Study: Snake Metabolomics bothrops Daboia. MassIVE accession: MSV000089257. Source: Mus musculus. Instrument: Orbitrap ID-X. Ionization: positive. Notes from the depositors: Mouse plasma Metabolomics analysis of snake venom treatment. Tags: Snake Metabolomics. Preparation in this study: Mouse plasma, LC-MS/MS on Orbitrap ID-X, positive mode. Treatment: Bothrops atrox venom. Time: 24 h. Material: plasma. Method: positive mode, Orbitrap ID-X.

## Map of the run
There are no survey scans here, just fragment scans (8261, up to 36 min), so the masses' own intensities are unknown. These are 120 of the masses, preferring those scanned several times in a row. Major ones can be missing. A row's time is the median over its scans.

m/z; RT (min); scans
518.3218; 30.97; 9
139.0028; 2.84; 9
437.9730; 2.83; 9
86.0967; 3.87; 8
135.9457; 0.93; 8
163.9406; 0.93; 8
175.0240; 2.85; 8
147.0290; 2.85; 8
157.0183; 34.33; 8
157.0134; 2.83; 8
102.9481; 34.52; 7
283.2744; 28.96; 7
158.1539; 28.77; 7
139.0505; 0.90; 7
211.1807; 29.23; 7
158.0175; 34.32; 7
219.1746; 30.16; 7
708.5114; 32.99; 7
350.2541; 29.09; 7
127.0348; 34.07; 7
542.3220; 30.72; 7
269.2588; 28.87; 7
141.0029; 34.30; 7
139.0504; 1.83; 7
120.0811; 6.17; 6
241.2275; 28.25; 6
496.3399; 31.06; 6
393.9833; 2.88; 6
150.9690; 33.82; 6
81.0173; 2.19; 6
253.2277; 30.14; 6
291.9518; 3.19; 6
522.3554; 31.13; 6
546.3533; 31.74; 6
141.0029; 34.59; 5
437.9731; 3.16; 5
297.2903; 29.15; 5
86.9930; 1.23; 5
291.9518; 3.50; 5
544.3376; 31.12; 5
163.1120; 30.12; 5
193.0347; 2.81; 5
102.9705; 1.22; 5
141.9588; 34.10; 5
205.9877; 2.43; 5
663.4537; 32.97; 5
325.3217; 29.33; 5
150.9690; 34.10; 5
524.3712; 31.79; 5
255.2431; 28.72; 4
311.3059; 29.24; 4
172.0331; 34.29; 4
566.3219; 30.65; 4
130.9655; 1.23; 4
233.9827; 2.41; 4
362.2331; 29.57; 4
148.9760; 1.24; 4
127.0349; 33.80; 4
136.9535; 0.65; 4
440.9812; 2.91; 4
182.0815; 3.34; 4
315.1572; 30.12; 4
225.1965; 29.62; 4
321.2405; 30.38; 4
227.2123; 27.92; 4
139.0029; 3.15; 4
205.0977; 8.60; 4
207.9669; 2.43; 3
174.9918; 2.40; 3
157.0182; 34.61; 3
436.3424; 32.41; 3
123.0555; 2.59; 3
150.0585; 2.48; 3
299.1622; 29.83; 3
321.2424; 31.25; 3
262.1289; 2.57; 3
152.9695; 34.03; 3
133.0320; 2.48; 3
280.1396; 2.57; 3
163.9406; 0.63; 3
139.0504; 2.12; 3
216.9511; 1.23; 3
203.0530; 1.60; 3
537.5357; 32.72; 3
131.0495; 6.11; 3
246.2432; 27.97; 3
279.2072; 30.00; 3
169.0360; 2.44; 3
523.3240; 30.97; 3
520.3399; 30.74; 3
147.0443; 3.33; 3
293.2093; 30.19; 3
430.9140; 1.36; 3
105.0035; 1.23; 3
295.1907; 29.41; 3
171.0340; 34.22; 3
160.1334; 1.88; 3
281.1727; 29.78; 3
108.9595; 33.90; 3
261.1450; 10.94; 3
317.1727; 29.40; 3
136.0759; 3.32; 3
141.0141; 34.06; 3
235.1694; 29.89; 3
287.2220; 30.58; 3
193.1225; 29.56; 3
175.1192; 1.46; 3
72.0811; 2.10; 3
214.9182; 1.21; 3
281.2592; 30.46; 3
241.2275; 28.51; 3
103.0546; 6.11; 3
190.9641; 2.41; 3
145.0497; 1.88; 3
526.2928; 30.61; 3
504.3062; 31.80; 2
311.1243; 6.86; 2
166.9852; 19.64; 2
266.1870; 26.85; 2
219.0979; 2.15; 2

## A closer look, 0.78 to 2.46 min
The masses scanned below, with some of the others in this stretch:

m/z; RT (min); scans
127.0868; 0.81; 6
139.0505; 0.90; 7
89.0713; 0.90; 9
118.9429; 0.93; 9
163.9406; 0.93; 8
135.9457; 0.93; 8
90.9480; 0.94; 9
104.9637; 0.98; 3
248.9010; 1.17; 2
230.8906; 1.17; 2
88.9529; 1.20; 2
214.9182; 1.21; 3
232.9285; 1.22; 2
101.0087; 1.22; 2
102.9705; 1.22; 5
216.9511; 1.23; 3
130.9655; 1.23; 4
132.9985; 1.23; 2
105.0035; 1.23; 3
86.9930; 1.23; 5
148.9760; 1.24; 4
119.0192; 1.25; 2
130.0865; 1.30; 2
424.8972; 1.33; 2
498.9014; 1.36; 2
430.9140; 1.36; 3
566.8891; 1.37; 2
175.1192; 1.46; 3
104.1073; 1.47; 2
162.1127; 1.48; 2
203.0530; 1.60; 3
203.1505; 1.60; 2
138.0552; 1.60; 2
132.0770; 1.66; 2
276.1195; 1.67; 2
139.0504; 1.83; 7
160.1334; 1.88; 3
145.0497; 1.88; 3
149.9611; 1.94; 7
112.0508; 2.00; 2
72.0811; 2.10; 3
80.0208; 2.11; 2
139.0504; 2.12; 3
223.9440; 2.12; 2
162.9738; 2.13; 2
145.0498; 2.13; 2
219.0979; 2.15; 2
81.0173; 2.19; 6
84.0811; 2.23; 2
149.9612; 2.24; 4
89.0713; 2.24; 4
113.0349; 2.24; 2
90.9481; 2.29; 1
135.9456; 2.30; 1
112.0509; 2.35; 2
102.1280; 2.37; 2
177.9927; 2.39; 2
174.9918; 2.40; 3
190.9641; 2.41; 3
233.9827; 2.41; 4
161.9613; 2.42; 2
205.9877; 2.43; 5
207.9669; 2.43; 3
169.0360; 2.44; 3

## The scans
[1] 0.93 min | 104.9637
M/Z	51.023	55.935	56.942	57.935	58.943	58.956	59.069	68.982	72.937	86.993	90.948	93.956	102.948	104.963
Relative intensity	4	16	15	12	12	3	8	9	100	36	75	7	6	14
Likely inorganic or metal-containing ion. Estimated probability 0.80.

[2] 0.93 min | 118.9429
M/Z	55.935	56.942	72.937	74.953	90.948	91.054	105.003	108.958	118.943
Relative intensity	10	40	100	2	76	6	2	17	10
Likely inorganic or metal-containing ion. Estimated probability 0.80.

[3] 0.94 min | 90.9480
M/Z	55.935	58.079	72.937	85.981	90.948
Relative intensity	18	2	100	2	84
Likely inorganic or metal-containing ion. A better scan would help confirm this. Estimated probability 0.78.

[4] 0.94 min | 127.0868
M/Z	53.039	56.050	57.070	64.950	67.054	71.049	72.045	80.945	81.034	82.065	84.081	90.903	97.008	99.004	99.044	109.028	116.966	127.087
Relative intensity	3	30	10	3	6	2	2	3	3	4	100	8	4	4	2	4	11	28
Ion C6H11N2O+, likely [M+H]+ of C6H10N2O; structure open. Estimated probability 0.90.
Possible structures for C6H10N2O [M+H]+ (probability): C=CC1NC(=O)NC1C (in silico) (0.14) | 4-ethyl-5,6-dihydro-1H-pyrimidin-2-one, CCC1=NC(=O)NCC1 (0.10) | 5-ethyl-3,4-dihydro-1H-pyrimidin-2-one, CCC1=CNC(=O)NC1 (0.06) | 5-ethyl-4-methyl-1,3-oxazol-2-amine, CCc1oc(N)nc1C (0.04) | 4-ethyl-5-methyl-1,3-oxazol-2-amine, CCc1nc(N)oc1C (0.04) | something else (0.62)
Peak assignments: 56.050: C3H6N+ | 57.070: C4H9+ | 67.054: C5H7+ | 84.081: C5H10N+ | 127.087: precursor

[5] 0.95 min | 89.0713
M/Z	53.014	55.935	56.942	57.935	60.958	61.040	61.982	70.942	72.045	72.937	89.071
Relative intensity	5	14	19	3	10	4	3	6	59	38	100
Ion C3H9N2O+, likely [M+H]+ of C3H8N2O; structure open.

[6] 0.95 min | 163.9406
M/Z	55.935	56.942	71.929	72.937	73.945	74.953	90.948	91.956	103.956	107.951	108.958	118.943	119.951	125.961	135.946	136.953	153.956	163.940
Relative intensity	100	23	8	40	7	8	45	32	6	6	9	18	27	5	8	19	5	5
Likely inorganic or metal-containing ion. Estimated probability 0.80.

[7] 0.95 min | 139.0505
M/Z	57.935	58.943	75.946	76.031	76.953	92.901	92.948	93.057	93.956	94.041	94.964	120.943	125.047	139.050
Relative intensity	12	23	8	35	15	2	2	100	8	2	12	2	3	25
Ion C6H7N2O2+, likely [M+H]+ of C6H6N2O2; structure open.

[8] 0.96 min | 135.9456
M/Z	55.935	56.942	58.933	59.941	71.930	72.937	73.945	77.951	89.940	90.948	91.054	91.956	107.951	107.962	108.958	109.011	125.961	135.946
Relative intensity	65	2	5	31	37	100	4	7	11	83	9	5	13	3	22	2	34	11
Likely inorganic or metal-containing ion. Estimated probability 0.80.

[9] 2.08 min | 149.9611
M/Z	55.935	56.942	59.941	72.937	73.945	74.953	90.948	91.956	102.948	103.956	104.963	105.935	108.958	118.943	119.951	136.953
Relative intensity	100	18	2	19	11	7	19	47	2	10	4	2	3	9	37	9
Likely inorganic or metal-containing ion. Estimated probability 0.80.

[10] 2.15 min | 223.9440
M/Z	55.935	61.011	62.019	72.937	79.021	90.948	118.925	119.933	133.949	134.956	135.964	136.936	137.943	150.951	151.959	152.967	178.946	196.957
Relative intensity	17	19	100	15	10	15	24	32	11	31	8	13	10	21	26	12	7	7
Likely inorganic or metal-containing ion. Estimated probability 0.80.

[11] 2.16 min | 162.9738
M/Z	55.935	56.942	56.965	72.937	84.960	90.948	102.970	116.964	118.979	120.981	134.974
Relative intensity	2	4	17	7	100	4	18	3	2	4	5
Likely inorganic or metal-containing ion. Estimated probability 0.80.

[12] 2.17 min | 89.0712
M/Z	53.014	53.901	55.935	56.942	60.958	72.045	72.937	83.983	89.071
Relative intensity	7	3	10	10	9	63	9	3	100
Ion C3H9N2O+, likely [M+H]+ of C3H8N2O; structure open. Estimated probability 0.82.
Possible structures for C3H8N2O [M+H]+ (probability): 1,1-Dimethylurea, CN(C)C(N)=O (0.15) | ethylurea, CCNC(N)=O (0.08) | alaninamide, CC(N)C(N)=O (0.06) | beta-alaninamide, NCCC(N)=O (0.05) | something else (0.66)
Peak assignments: 72.045: C3H6NO+ | 89.071: precursor

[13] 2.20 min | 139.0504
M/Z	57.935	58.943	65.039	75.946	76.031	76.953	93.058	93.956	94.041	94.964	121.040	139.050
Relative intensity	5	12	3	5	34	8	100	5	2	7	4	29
Ion C6H7N2O2+, likely [M+H]+ of C6H6N2O2; structure open.

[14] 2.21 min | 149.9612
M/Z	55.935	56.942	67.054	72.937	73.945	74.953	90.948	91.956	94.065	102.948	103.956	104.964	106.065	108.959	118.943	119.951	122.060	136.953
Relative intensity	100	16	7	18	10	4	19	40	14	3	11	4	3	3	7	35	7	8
Likely inorganic or metal-containing ion. Estimated probability 0.80.

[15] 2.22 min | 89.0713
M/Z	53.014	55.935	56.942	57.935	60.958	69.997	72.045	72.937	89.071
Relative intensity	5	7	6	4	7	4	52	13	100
Ion C3H9N2O+, likely [M+H]+ of C3H8N2O; structure open. Estimated probability 0.82.
Possible structures for C3H8N2O [M+H]+ (probability): 1,1-Dimethylurea, CN(C)C(N)=O (0.15) | ethylurea, CCNC(N)=O (0.08) | alaninamide, CC(N)C(N)=O (0.06) | beta-alaninamide, NCCC(N)=O (0.05) | something else (0.66)
Peak assignments: 72.045: C3H6NO+ | 89.071: precursor

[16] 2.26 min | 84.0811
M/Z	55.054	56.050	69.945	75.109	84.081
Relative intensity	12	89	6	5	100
Ion C5H10N+, likely [M+H]+ of C5H9N; structure open. Estimated probability 0.70.
Possible structures for C5H9N [M+H]+ (probability): Pentanenitrile, CCCCC#N (0.07) | 2-Methylbutyronitrile, CCC(C)C#N (0.03) | something else (0.90)
Peak assignments: 55.054: C4H7+ | 56.050: C3H6N+ | 84.081: precursor

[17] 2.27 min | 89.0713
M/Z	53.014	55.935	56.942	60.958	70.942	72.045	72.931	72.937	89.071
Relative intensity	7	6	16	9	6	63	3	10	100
Ion C3H9N2O+, likely [M+H]+ of C3H8N2O; structure open. Estimated probability 0.82.
Possible structures for C3H8N2O [M+H]+ (probability): 1,1-Dimethylurea, CN(C)C(N)=O (0.15) | ethylurea, CCNC(N)=O (0.08) | alaninamide, CC(N)C(N)=O (0.06) | beta-alaninamide, NCCC(N)=O (0.05) | something else (0.66)
Peak assignments: 72.045: C3H6NO+ | 89.071: precursor

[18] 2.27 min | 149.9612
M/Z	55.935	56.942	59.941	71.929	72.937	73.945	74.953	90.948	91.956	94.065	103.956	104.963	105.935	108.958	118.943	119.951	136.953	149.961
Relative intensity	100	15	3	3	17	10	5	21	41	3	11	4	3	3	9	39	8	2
Likely inorganic or metal-containing ion. Estimated probability 0.80.

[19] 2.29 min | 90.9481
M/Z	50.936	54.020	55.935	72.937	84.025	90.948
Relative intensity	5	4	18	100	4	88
Reads as iron adduct ion (FeH3O2+). A better scan would help confirm this. Estimated probability 0.92.

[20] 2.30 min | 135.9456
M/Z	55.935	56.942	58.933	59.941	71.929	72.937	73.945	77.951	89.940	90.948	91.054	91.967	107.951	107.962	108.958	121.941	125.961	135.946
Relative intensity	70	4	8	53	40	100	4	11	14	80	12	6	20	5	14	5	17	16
Likely inorganic or metal-containing ion. Estimated probability 0.80.

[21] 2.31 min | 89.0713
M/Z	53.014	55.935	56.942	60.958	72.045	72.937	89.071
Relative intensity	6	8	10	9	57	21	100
Ion C3H9N2O+, likely [M+H]+ of C3H8N2O; structure open. Estimated probability 0.82.
Possible structures for C3H8N2O [M+H]+ (probability): 1,1-Dimethylurea, CN(C)C(N)=O (0.15) | ethylurea, CCNC(N)=O (0.08) | alaninamide, CC(N)C(N)=O (0.06) | beta-alaninamide, NCCC(N)=O (0.05) | something else (0.66)
Peak assignments: 72.045: C3H6NO+ | 89.071: precursor

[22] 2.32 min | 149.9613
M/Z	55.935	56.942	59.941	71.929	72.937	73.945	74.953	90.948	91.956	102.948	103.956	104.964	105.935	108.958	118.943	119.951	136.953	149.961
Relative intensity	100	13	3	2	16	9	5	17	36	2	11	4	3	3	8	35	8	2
Likely inorganic or metal-containing ion. Estimated probability 0.80.

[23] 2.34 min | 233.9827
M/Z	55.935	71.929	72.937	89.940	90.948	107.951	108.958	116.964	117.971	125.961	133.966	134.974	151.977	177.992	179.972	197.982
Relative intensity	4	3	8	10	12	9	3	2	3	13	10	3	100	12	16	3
Likely inorganic or metal-containing ion. Estimated probability 0.80.

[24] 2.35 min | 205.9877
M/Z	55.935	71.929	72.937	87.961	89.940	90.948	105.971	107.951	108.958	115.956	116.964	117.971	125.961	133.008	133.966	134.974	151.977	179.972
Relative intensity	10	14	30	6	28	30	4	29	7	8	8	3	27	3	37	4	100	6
Likely inorganic or metal-containing ion. Estimated probability 0.80.

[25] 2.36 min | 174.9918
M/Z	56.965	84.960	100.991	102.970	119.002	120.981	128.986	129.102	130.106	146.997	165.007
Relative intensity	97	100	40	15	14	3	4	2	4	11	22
Reads as calcium adduct ion (CaC4H7O5+). Estimated probability 0.93.

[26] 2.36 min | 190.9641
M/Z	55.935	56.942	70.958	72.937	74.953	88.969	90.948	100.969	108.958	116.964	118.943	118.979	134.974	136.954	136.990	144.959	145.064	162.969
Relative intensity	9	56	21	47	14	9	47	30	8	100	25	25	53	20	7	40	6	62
Likely inorganic or metal-containing ion. Estimated probability 0.80.

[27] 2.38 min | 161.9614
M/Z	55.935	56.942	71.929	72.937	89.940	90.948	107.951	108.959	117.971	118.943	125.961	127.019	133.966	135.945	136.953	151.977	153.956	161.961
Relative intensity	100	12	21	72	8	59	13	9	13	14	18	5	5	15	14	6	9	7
Likely inorganic or metal-containing ion. Estimated probability 0.80.

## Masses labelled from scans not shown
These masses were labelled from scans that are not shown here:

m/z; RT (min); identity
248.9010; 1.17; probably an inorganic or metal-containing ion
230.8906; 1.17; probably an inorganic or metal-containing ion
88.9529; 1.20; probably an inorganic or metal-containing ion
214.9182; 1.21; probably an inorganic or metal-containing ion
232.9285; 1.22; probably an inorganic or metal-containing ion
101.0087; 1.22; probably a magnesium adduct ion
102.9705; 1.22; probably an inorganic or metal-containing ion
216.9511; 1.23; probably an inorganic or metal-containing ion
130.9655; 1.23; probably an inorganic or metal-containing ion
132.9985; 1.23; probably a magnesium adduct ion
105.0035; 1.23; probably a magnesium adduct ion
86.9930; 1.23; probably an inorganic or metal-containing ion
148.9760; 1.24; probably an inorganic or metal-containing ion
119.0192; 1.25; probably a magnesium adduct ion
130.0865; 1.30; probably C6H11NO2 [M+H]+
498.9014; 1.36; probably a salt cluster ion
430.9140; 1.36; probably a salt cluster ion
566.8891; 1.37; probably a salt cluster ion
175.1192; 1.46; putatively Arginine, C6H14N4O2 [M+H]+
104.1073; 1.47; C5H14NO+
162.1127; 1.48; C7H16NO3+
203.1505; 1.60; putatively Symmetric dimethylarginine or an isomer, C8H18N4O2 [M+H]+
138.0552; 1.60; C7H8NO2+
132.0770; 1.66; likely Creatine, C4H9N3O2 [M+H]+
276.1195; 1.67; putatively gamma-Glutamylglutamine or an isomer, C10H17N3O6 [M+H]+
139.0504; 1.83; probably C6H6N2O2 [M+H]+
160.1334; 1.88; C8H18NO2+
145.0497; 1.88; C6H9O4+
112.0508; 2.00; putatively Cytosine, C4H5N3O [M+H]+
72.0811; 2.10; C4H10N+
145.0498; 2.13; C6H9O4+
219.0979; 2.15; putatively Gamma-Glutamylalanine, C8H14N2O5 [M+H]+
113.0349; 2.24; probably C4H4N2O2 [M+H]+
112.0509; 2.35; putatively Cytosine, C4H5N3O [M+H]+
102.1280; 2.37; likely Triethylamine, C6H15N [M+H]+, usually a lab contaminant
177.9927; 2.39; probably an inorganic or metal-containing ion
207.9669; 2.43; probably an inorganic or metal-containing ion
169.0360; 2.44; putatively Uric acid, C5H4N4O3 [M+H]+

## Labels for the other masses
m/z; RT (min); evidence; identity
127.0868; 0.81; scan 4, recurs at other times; probably C6H10N2O [M+H]+ (perhaps background, or a peak's tail)
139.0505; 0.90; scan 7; probably C6H6N2O2 [M+H]+
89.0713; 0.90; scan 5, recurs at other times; probably C3H8N2O [M+H]+ (perhaps background, or a peak's tail)
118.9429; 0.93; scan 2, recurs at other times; probably an inorganic or metal-containing ion (perhaps background, or a peak's tail)
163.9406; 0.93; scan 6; probably an inorganic or metal-containing ion
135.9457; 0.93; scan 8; probably an inorganic or metal-containing ion
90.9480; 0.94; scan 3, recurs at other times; probably an inorganic or metal-containing ion (perhaps background, or a peak's tail)
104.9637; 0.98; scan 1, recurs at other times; probably an inorganic or metal-containing ion (perhaps background, or a peak's tail)
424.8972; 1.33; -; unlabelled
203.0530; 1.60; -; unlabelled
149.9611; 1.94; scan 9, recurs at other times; probably an inorganic or metal-containing ion (perhaps background, or a peak's tail)
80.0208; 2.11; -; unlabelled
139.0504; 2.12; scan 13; probably C6H6N2O2 [M+H]+
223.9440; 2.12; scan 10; probably an inorganic or metal-containing ion
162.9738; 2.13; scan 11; probably an inorganic or metal-containing ion
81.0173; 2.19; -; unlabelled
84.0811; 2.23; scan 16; probably C5H9N [M+H]+
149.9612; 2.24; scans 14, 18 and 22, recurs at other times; probably an inorganic or metal-containing ion (perhaps background, or a peak's tail)
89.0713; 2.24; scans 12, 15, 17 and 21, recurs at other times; probably C3H8N2O [M+H]+ (perhaps background, or a peak's tail)
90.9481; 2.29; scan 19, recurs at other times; probably an iron adduct ion (perhaps background, or a peak's tail)
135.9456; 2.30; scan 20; probably an inorganic or metal-containing ion
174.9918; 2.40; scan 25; probably a calcium adduct ion
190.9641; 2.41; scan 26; probably an inorganic or metal-containing ion
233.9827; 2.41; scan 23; probably an inorganic or metal-containing ion
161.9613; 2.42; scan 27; probably an inorganic or metal-containing ion
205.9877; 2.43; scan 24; probably an inorganic or metal-containing ion